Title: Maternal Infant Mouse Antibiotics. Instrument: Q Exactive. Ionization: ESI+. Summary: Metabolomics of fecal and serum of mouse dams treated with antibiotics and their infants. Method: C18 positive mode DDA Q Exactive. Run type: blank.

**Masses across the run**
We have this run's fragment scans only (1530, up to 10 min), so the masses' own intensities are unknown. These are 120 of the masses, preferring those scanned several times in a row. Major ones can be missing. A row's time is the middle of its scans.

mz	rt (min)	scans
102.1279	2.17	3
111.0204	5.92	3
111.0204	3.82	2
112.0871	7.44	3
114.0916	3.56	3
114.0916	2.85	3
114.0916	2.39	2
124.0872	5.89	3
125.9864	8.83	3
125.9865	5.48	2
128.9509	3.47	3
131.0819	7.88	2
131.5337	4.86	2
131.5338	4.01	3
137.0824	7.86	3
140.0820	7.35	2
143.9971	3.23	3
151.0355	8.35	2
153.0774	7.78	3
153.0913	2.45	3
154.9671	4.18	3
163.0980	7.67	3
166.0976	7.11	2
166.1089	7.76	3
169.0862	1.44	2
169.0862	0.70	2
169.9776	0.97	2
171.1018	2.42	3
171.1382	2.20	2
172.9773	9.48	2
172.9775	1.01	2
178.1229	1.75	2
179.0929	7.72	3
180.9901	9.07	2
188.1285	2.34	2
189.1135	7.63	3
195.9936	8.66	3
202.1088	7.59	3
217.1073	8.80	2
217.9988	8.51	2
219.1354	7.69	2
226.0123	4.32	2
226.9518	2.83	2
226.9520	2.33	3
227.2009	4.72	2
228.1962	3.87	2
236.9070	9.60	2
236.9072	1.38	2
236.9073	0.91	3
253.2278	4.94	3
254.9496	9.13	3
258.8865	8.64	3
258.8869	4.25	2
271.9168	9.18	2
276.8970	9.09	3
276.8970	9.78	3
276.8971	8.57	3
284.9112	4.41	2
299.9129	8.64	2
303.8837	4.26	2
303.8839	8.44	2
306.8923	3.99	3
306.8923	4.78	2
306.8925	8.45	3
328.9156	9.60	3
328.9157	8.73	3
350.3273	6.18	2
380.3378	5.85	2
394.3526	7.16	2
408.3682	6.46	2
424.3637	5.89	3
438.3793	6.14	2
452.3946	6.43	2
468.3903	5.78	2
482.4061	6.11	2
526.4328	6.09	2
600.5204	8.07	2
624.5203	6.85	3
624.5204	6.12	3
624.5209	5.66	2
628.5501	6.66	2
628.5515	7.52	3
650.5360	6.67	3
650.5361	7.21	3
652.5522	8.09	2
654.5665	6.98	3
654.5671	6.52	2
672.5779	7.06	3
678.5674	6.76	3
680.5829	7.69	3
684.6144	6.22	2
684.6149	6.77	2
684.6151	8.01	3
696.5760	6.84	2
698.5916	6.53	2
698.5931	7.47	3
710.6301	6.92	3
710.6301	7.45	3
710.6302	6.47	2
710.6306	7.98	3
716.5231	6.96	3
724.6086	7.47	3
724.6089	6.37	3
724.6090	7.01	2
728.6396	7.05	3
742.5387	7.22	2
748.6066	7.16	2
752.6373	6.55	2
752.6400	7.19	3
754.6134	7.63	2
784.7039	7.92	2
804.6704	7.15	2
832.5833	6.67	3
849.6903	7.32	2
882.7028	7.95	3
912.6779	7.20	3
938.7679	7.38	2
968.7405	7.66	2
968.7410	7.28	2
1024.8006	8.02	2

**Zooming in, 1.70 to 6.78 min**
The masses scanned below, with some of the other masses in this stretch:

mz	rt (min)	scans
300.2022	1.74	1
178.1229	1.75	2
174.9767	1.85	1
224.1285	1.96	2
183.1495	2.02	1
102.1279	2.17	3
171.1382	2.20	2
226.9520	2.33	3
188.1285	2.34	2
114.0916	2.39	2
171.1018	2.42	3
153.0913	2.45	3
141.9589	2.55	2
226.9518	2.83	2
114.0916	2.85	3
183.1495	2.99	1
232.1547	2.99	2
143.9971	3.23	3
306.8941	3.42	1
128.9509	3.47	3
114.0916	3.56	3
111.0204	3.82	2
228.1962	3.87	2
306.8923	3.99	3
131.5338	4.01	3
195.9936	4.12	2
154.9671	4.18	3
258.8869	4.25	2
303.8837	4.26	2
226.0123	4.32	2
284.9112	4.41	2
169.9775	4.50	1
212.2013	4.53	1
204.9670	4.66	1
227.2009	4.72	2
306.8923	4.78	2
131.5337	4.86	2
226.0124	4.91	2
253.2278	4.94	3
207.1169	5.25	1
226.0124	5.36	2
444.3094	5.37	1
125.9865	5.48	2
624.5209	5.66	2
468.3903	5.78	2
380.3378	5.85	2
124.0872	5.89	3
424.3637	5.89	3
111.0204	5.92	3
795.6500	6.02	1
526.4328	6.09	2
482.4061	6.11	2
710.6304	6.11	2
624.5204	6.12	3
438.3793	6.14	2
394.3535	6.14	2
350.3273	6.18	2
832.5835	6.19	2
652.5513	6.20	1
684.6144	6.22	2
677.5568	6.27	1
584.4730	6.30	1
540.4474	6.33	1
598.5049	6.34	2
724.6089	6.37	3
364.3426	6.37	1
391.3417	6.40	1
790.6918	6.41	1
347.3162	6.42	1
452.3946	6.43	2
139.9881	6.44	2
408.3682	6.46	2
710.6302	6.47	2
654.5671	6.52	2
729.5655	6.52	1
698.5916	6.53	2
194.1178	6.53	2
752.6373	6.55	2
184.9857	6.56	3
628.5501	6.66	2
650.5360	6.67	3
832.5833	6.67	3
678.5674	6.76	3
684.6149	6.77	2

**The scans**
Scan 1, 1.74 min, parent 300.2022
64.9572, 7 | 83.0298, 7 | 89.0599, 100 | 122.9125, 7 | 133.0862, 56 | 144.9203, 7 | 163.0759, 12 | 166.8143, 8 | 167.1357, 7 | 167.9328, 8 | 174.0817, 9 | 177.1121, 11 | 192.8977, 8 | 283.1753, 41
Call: Likely Hexaethylene glycol, OCCOCCOCCOCCOCCOCCO (C12H26O7, [M+NH4]+). Estimated probability 0.89. Likely class: Organooxygen compounds. This scan alone may not settle the call.
Candidates for C12H26O7 [M+NH4]+, with the chance of each:
Hexaethylene glycol, OCCOCCOCCOCCOCCOCCO 89%
something else 11%
Fragment ions:
89.0599 C4H9O2+
133.0862 C6H13O3+
163.0759 C10H11O2+
283.1753 C12H27O7+ loss of NH3

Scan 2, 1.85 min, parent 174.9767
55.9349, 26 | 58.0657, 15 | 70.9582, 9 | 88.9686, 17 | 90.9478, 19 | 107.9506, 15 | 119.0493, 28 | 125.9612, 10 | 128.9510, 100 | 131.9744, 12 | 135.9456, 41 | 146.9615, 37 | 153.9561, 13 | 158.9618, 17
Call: Likely inorganic or metal-containing ion. Estimated probability 0.80.

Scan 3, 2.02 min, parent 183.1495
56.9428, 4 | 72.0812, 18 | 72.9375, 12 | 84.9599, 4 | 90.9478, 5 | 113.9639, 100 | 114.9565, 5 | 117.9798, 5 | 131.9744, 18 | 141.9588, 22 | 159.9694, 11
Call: Likely inorganic or metal-containing ion. Estimated probability 0.80.

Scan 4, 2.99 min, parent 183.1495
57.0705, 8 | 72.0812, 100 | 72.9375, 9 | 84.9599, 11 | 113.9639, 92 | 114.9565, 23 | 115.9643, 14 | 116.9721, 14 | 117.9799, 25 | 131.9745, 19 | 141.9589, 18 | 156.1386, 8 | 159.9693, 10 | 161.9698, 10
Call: Likely formula C10H18N2O ([M+H]+, ion C10H19N2O+). Some main peaks are unassigned, so the spectrum may be mixed.

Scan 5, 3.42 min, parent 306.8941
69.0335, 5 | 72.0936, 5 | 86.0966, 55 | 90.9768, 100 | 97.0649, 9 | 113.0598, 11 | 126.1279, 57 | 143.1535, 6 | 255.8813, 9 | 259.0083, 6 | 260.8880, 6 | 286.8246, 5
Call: Low-mass fragments fit 97.0649 C6H9O+, 86.0966 C5H12N+. Possible markers: 86.0966 (leucine or isoleucine immonium).

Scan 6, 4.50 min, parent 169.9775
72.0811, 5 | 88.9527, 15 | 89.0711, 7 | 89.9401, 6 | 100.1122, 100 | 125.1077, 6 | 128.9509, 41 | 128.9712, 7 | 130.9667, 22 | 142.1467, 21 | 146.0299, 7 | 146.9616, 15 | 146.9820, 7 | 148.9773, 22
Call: Probably not a sample metabolite as such: iron adduct ion, FeC4H6N2O2+. Estimated probability 0.97.

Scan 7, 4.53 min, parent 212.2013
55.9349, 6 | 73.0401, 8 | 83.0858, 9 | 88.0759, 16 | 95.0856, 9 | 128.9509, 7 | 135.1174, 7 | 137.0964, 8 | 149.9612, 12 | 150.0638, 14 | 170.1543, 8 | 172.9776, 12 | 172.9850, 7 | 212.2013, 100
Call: Best ion formula, uncertain: C13H26NO+.

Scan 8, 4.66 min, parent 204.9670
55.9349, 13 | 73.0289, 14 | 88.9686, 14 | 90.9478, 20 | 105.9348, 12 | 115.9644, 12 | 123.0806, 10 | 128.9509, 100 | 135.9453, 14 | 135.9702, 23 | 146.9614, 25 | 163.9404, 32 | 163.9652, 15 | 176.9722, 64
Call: Likely inorganic or metal-containing ion. Estimated probability 0.80.

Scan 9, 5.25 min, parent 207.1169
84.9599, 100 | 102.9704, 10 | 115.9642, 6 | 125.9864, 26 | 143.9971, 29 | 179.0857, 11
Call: Ion formula C16H15+; adduct and structure open. This scan alone may not settle the call. Some main peaks are unassigned, so the spectrum may be mixed.

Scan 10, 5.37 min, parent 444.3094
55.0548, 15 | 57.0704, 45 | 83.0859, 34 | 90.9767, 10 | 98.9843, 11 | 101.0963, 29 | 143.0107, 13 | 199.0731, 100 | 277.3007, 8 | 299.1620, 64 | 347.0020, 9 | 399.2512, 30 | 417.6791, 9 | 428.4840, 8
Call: Likely formula C20H43O7P ([M+NH4]+, ion C20H47NO7P+). Estimated probability 0.86.
Fragment ions:
55.0548 C4H7+
57.0704 C4H9+
83.0859 C6H11+
98.9843 H4O4P+
101.0963 C6H13O+
143.0107 C2H8O5P+
199.0731 C6H16O5P+
299.1620 C12H28O6P+
399.2512 C18H40O7P+ loss of C2H7N

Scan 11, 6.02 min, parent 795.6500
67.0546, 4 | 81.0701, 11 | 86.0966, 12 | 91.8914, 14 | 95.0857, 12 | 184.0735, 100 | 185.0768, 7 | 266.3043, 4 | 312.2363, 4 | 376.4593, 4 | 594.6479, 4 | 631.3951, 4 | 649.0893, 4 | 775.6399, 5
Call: Low-mass fragments fit 95.0857 C7H11+, 86.0966 C5H12N+, 81.0701 C6H9+.

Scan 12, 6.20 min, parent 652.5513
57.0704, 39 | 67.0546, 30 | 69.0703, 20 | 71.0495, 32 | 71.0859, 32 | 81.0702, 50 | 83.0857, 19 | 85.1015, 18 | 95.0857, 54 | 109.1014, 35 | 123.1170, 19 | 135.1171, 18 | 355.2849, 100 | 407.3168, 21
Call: Best ion formula, uncertain: C39H74NO6+.
Fragment ions:
57.0704 C4H9+
67.0546 C5H7+
69.0703 C5H9+
71.0495 C4H7O+
71.0859 C5H11+
81.0702 C6H9+
83.0857 C6H11+
85.1015 C6H13+
95.0857 C7H11+
109.1014 C8H13+
123.1170 C9H15+
135.1171 C10H15+
355.2849 C21H39O4+
407.3168 C25H43O4+

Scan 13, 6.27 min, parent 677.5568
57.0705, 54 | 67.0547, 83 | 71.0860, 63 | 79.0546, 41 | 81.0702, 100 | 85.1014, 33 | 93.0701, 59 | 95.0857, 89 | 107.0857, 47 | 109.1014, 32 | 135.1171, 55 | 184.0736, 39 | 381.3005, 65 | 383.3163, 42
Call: Low-mass fragments fit 135.1171 C10H15+, 109.1014 C8H13+, 107.0857 C8H11+, 95.0857 C7H11+, 93.0701 C7H9+, 85.1014 C6H13+, 81.0702 C6H9+, 79.0546 C6H7+, 71.0860 C5H11+, 67.0547 C5H7+, 57.0705 C4H9+.

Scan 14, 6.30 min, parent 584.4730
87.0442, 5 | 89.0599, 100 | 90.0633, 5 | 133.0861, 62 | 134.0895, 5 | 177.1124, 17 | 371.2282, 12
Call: [M+NH4]+ of C30H62O9; a weak lead is CCCCCCCCCCCCCCOCCOCCOCCOCCOCCOCCOCCOCCO or something close to it. Estimated probability 0.59. Likely class: Organooxygen compounds.
Fragment ions:
87.0442 C4H7O2+
89.0599 C4H9O2+
133.0861 C6H13O3+
177.1124 C8H17O4+
371.2282 C16H35O9+

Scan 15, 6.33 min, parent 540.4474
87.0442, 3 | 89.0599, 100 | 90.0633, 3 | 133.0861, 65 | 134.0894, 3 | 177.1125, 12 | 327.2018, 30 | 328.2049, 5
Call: [M+NH4]+ of C28H58O8; a weak lead is CCCCCCCCCCCCCCOCCOCCOCCOCCOCCOCCOCCO or something close to it. Estimated probability 0.61. Likely class: Organooxygen compounds.
Fragment ions:
327.2018 C14H31O8+

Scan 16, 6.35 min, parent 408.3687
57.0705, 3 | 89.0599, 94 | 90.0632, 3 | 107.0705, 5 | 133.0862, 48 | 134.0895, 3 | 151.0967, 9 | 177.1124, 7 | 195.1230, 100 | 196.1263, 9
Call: [M+NH4]+ of C22H46O5; a weak lead is 2-[2-[2-(2-tetradecoxyethoxy)ethoxy]ethoxy]ethanol, CCCCCCCCCCCCCCOCCOCCOCCOCCO or something close to it. Estimated probability 0.64. Likely class: Organooxygen compounds.
Fragment ions:
107.0705 C4H11O3+
151.0967 C6H15O4+
195.1230 C8H19O5+

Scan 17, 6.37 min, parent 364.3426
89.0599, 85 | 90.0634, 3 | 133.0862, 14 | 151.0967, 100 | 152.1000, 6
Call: [M+NH4]+ of C20H42O4; a weak lead is 2-[2-(2-tetradecoxyethoxy)ethoxy]ethanol, CCCCCCCCCCCCCCOCCOCCOCCO or something close to it. Estimated probability 0.59. Likely class: Organooxygen compounds.
Fragment ions:
151.0967 C6H15O4+

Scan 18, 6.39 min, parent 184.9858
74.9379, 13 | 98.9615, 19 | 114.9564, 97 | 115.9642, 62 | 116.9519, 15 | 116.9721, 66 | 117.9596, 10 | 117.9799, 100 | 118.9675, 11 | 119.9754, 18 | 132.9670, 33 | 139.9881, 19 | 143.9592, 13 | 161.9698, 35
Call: Likely inorganic or metal-containing ion. Estimated probability 0.80.

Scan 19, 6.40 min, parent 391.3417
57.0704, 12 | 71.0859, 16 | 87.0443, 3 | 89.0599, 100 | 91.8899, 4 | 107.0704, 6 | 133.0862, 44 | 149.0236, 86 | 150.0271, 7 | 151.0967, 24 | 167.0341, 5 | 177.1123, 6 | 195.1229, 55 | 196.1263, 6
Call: Elutes with scan 16, and together they fit one molecule, C22H46O5, as [M+NH4]+ there and [M+H]+ here. [M+H]+ of C22H46O5; a weak lead is 2-[2-[2-(2-tetradecoxyethoxy)ethoxy]ethoxy]ethanol, CCCCCCCCCCCCCCOCCOCCOCCOCCO or something close to it. Estimated probability 0.65. Likely class: Organooxygen compounds.
Fragment ions:
57.0704 C4H9+
71.0859 C5H11+
107.0704 C4H11O3+
151.0967 C6H15O4+
195.1229 C8H19O5+

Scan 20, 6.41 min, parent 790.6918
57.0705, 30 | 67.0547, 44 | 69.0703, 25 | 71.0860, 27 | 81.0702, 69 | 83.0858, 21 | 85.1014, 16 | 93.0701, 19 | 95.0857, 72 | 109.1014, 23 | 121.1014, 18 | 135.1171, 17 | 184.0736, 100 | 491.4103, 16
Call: Low-mass fragments fit 135.1171 C10H15+, 121.1014 C9H13+, 109.1014 C8H13+, 95.0857 C7H11+, 93.0701 C7H9+, 85.1014 C6H13+, 83.0858 C6H11+, 81.0702 C6H9+, 71.0860 C5H11+, 69.0703 C5H9+, 67.0547 C5H7+, 57.0705 C4H9+.

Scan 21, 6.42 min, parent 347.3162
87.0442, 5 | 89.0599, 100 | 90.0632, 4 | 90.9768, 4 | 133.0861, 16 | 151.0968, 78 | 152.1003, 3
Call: Comes out with scan 17, and together they fit one molecule, C20H42O4, as [M+NH4]+ there and [M+H]+ here. [M+H]+ of C20H42O4; probably 2-[2-(2-tetradecoxyethoxy)ethoxy]ethanol, CCCCCCCCCCCCCCOCCOCCOCCO or a near isomer. Estimated probability 0.73. Likely class: Organooxygen compounds.
Fragment ions:
87.0442 C4H7O2+
151.0968 C6H15O4+

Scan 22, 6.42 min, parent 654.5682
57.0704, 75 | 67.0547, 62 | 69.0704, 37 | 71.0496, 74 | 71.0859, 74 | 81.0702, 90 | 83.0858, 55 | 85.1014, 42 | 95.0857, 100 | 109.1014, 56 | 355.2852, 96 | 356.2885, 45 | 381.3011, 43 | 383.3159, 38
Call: Best ion formula, uncertain: C39H76NO6+.
Fragment ions:
57.0704 C4H9+
67.0547 C5H7+
69.0704 C5H9+
71.0496 C4H7O+
71.0859 C5H11+
81.0702 C6H9+
83.0858 C6H11+
85.1014 C6H13+
95.0857 C7H11+
109.1014 C8H13+
355.2852 C21H39O4+
381.3011 C23H41O4+
383.3159 C23H43O4+

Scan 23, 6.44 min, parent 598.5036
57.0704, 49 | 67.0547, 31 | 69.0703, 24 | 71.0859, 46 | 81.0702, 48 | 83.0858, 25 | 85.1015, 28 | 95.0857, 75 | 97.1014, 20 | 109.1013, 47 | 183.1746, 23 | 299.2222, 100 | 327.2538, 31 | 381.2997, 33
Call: Likely formula C35H64O6 ([M+NH4]+, ion C35H68NO6+). Estimated probability 0.71.
Fragment ions:
57.0704 C4H9+
67.0547 C5H7+
69.0703 C5H9+
71.0859 C5H11+
81.0702 C6H9+
83.0858 C6H11+
85.1015 C6H13+
95.0857 C7H11+
97.1014 C7H13+
109.1013 C8H13+
183.1746 C12H23O+
299.2222 C17H31O4+
327.2538 C19H35O4+
381.2997 C23H41O4+

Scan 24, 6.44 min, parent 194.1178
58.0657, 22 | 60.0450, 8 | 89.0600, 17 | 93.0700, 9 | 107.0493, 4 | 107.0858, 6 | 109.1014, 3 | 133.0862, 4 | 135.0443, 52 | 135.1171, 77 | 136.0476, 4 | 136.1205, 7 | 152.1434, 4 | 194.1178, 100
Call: Best ion formula, uncertain: C11H16NO2+. Estimated probability 0.80.
Fragment ions:
58.0657 C3H8N+
60.0450 C2H6NO+
93.0700 C7H9+
107.0493 C7H7O+ loss of C4H9NO
107.0858 C8H11+ loss of C3H5NO2
109.1014 C8H13+ loss of C3H3NO2
135.0443 C8H7O2+ loss of C3H9N
135.1171 C10H15+ loss of CHNO2
194.1178 precursor

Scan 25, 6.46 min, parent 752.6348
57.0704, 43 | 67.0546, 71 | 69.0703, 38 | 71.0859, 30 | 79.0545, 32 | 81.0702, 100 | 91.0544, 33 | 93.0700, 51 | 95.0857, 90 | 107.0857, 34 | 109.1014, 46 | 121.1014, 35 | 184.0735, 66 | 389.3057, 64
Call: Low-mass fragments fit 121.1014 C9H13+, 109.1014 C8H13+, 107.0857 C8H11+, 95.0857 C7H11+, 93.0700 C7H9+, 91.0544 C7H7+, 81.0702 C6H9+, 79.0545 C6H7+, 71.0859 C5H11+, 69.0703 C5H9+, 67.0546 C5H7+, 57.0704 C4H9+. Possible markers: 91.0544 (benzyl or tropylium).

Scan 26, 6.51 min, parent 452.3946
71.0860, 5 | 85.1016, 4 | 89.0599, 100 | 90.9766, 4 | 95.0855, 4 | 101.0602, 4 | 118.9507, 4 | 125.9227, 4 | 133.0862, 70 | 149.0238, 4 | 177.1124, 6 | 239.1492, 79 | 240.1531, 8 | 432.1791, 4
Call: [M+NH4]+ of C24H50O6; probably CCCCCCCCCCCCCCOCCOCCOCCOCCOCCO or a near isomer. Estimated probability 0.73. Likely class: Organooxygen compounds.
Fragment ions:
71.0860 C5H11+
95.0855 C7H11+
239.1492 C10H23O6+

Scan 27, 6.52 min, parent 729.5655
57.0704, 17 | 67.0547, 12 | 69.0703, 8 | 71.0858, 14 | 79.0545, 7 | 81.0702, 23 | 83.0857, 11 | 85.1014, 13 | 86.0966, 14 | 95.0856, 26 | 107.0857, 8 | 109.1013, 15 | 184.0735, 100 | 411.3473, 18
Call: Low-mass fragments fit 109.1013 C8H13+, 107.0857 C8H11+, 95.0856 C7H11+, 86.0966 C5H12N+, 85.1014 C6H13+, 83.0857 C6H11+, 81.0702 C6H9+, 79.0545 C6H7+, 71.0858 C5H11+, 69.0703 C5H9+, 67.0547 C5H7+, 57.0704 C4H9+.

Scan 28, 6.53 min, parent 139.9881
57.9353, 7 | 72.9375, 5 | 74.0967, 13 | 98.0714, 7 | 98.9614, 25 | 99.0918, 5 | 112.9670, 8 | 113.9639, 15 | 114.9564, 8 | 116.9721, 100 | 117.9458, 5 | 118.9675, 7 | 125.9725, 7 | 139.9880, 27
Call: Likely inorganic or metal-containing ion. Estimated probability 0.80.

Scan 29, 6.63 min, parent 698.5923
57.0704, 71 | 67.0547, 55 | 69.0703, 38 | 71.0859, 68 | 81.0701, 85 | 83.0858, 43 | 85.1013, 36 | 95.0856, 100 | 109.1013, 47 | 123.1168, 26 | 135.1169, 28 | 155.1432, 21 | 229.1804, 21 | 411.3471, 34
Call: Best ion formula, uncertain: C41H80NO7+.
Fragment ions:
57.0704 C4H9+
67.0547 C5H7+
69.0703 C5H9+
71.0859 C5H11+
81.0701 C6H9+
83.0858 C6H11+
85.1013 C6H13+
95.0856 C7H11+
109.1013 C8H13+
123.1168 C9H15+
135.1169 C10H15+
155.1432 C10H19O+
229.1804 C13H25O3+
411.3471 C25H47O4+

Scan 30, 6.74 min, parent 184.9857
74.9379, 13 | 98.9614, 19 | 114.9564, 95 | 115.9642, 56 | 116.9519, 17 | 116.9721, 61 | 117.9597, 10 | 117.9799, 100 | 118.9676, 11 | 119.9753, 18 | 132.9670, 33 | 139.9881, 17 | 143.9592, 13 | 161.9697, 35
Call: Likely inorganic or metal-containing ion. Estimated probability 0.80.

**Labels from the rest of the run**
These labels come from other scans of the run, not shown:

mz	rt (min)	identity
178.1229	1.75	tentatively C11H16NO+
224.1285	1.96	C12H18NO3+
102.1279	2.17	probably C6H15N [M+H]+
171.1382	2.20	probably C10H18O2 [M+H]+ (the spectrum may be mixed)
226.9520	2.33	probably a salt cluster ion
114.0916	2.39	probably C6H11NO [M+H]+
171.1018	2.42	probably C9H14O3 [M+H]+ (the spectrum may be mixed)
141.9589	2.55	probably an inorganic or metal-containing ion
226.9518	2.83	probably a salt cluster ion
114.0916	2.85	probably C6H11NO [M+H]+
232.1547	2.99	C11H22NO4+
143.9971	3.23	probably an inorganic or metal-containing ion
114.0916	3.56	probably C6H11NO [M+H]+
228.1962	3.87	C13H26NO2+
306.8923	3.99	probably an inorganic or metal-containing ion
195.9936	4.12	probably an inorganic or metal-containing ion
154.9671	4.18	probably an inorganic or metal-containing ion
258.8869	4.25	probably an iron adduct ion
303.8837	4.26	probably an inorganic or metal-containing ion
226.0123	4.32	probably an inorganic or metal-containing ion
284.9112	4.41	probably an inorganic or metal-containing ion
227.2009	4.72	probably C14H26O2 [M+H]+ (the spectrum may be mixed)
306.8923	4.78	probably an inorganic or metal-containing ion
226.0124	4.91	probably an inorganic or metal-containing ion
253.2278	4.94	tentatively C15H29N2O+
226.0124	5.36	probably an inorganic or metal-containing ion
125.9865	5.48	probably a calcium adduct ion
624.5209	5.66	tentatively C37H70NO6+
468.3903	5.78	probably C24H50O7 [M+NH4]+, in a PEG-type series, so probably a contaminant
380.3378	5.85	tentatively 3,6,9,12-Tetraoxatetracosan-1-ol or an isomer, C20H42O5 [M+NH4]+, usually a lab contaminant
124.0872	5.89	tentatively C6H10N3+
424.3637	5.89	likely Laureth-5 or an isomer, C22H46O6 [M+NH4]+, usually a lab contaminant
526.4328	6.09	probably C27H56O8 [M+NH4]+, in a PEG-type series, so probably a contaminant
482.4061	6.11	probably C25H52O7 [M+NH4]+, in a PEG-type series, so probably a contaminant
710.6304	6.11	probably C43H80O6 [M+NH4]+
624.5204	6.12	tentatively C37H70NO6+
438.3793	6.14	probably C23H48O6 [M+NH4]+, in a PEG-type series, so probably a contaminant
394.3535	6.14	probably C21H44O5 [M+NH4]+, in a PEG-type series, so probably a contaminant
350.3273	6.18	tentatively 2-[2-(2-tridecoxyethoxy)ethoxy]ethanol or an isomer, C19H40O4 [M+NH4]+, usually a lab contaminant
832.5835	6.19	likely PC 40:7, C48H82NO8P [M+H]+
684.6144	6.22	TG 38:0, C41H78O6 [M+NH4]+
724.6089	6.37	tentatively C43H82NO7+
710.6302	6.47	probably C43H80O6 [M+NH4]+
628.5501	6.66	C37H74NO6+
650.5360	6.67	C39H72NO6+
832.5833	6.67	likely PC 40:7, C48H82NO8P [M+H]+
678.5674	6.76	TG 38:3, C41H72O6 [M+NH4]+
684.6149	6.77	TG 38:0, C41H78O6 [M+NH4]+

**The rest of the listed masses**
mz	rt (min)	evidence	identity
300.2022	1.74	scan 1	likely Hexaethylene glycol, C12H26O7 [M+NH4]+, usually a lab contaminant
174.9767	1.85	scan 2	probably an inorganic or metal-containing ion
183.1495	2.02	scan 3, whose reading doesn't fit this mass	not assigned
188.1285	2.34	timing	probably [M+NH4]+ of the molecule that gives 171.1018 (C9H14O3)
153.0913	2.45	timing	probably [M+H-H2O]+ of the molecule that gives 171.1018 (C9H14O3)
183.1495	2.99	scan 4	probably C10H18N2O [M+H]+ (the spectrum may be mixed)
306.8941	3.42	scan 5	not assigned
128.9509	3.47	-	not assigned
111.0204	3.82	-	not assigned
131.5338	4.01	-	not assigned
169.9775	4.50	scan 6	probably an iron adduct ion
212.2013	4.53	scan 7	tentatively C13H26NO+
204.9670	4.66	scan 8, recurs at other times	probably an inorganic or metal-containing ion (perhaps background, or a peak's tail)
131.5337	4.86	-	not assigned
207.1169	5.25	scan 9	probably C16H15+ (the spectrum may be mixed)
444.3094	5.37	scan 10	probably C20H43O7P [M+NH4]+
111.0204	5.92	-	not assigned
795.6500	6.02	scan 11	not assigned
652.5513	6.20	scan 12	tentatively C39H74NO6+
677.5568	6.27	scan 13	not assigned
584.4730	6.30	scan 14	tentatively CCCCCCCCCCCCCCOCCOCCOCCOCCOCCOCCOCCOCCO or an isomer, C30H62O9 [M+NH4]+, usually a lab contaminant
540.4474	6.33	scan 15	tentatively CCCCCCCCCCCCCCOCCOCCOCCOCCOCCOCCOCCO or an isomer, C28H58O8 [M+NH4]+, usually a lab contaminant
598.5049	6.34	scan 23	probably C35H64O6 [M+NH4]+
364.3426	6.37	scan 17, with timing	probably [M+NH4]+ of the molecule that gives 347.3162 (likely 2-[2-(2-tetradecoxyethoxy)ethoxy]ethanol or an isomer), usually a lab contaminant
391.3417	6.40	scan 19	tentatively 2-[2-[2-(2-tetradecoxyethoxy)ethoxy]ethoxy]ethanol or an isomer, C22H46O5 [M+H]+, usually a lab contaminant
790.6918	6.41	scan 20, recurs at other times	not assigned (perhaps background, or a peak's tail)
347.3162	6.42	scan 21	likely 2-[2-(2-tetradecoxyethoxy)ethoxy]ethanol or an isomer, C20H42O4 [M+H]+, usually a lab contaminant
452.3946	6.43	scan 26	likely CCCCCCCCCCCCCCOCCOCCOCCOCCOCCO or an isomer, C24H50O6 [M+NH4]+, usually a lab contaminant
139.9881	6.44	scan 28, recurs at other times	probably an inorganic or metal-containing ion (perhaps background, or a peak's tail)
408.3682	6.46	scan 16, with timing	probably [M+NH4]+ of the molecule that gives 391.3417 (C22H46O5), usually a lab contaminant
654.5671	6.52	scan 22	tentatively C39H76NO6+
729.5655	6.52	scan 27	not assigned
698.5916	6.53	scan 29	tentatively C41H80NO7+
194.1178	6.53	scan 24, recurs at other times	tentatively C11H16NO2+ (perhaps background, or a peak's tail)
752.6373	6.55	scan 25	not assigned
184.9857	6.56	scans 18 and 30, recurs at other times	probably an inorganic or metal-containing ion (perhaps background, or a peak's tail)

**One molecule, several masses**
- At 2.42 min, 3 masses probably come from one molecule, C9H14O3: 171.1018 [M+H]+, 188.1285 [M+NH4]+ and 153.0913 [M+H-H2O]+.
- At 6.40 min, 2 masses probably come from one molecule, tentatively 2-[2-[2-(2-tetradecoxyethoxy)ethoxy]ethoxy]ethanol or an isomer (C22H46O5), usually a lab contaminant: 391.3417 [M+H]+ and 408.3682 [M+NH4]+.
- At 6.42 min, 2 masses probably come from one molecule, likely 2-[2-(2-tetradecoxyethoxy)ethoxy]ethanol or an isomer (C20H42O4), usually a lab contaminant: 347.3162 [M+H]+ and 364.3426 [M+NH4]+.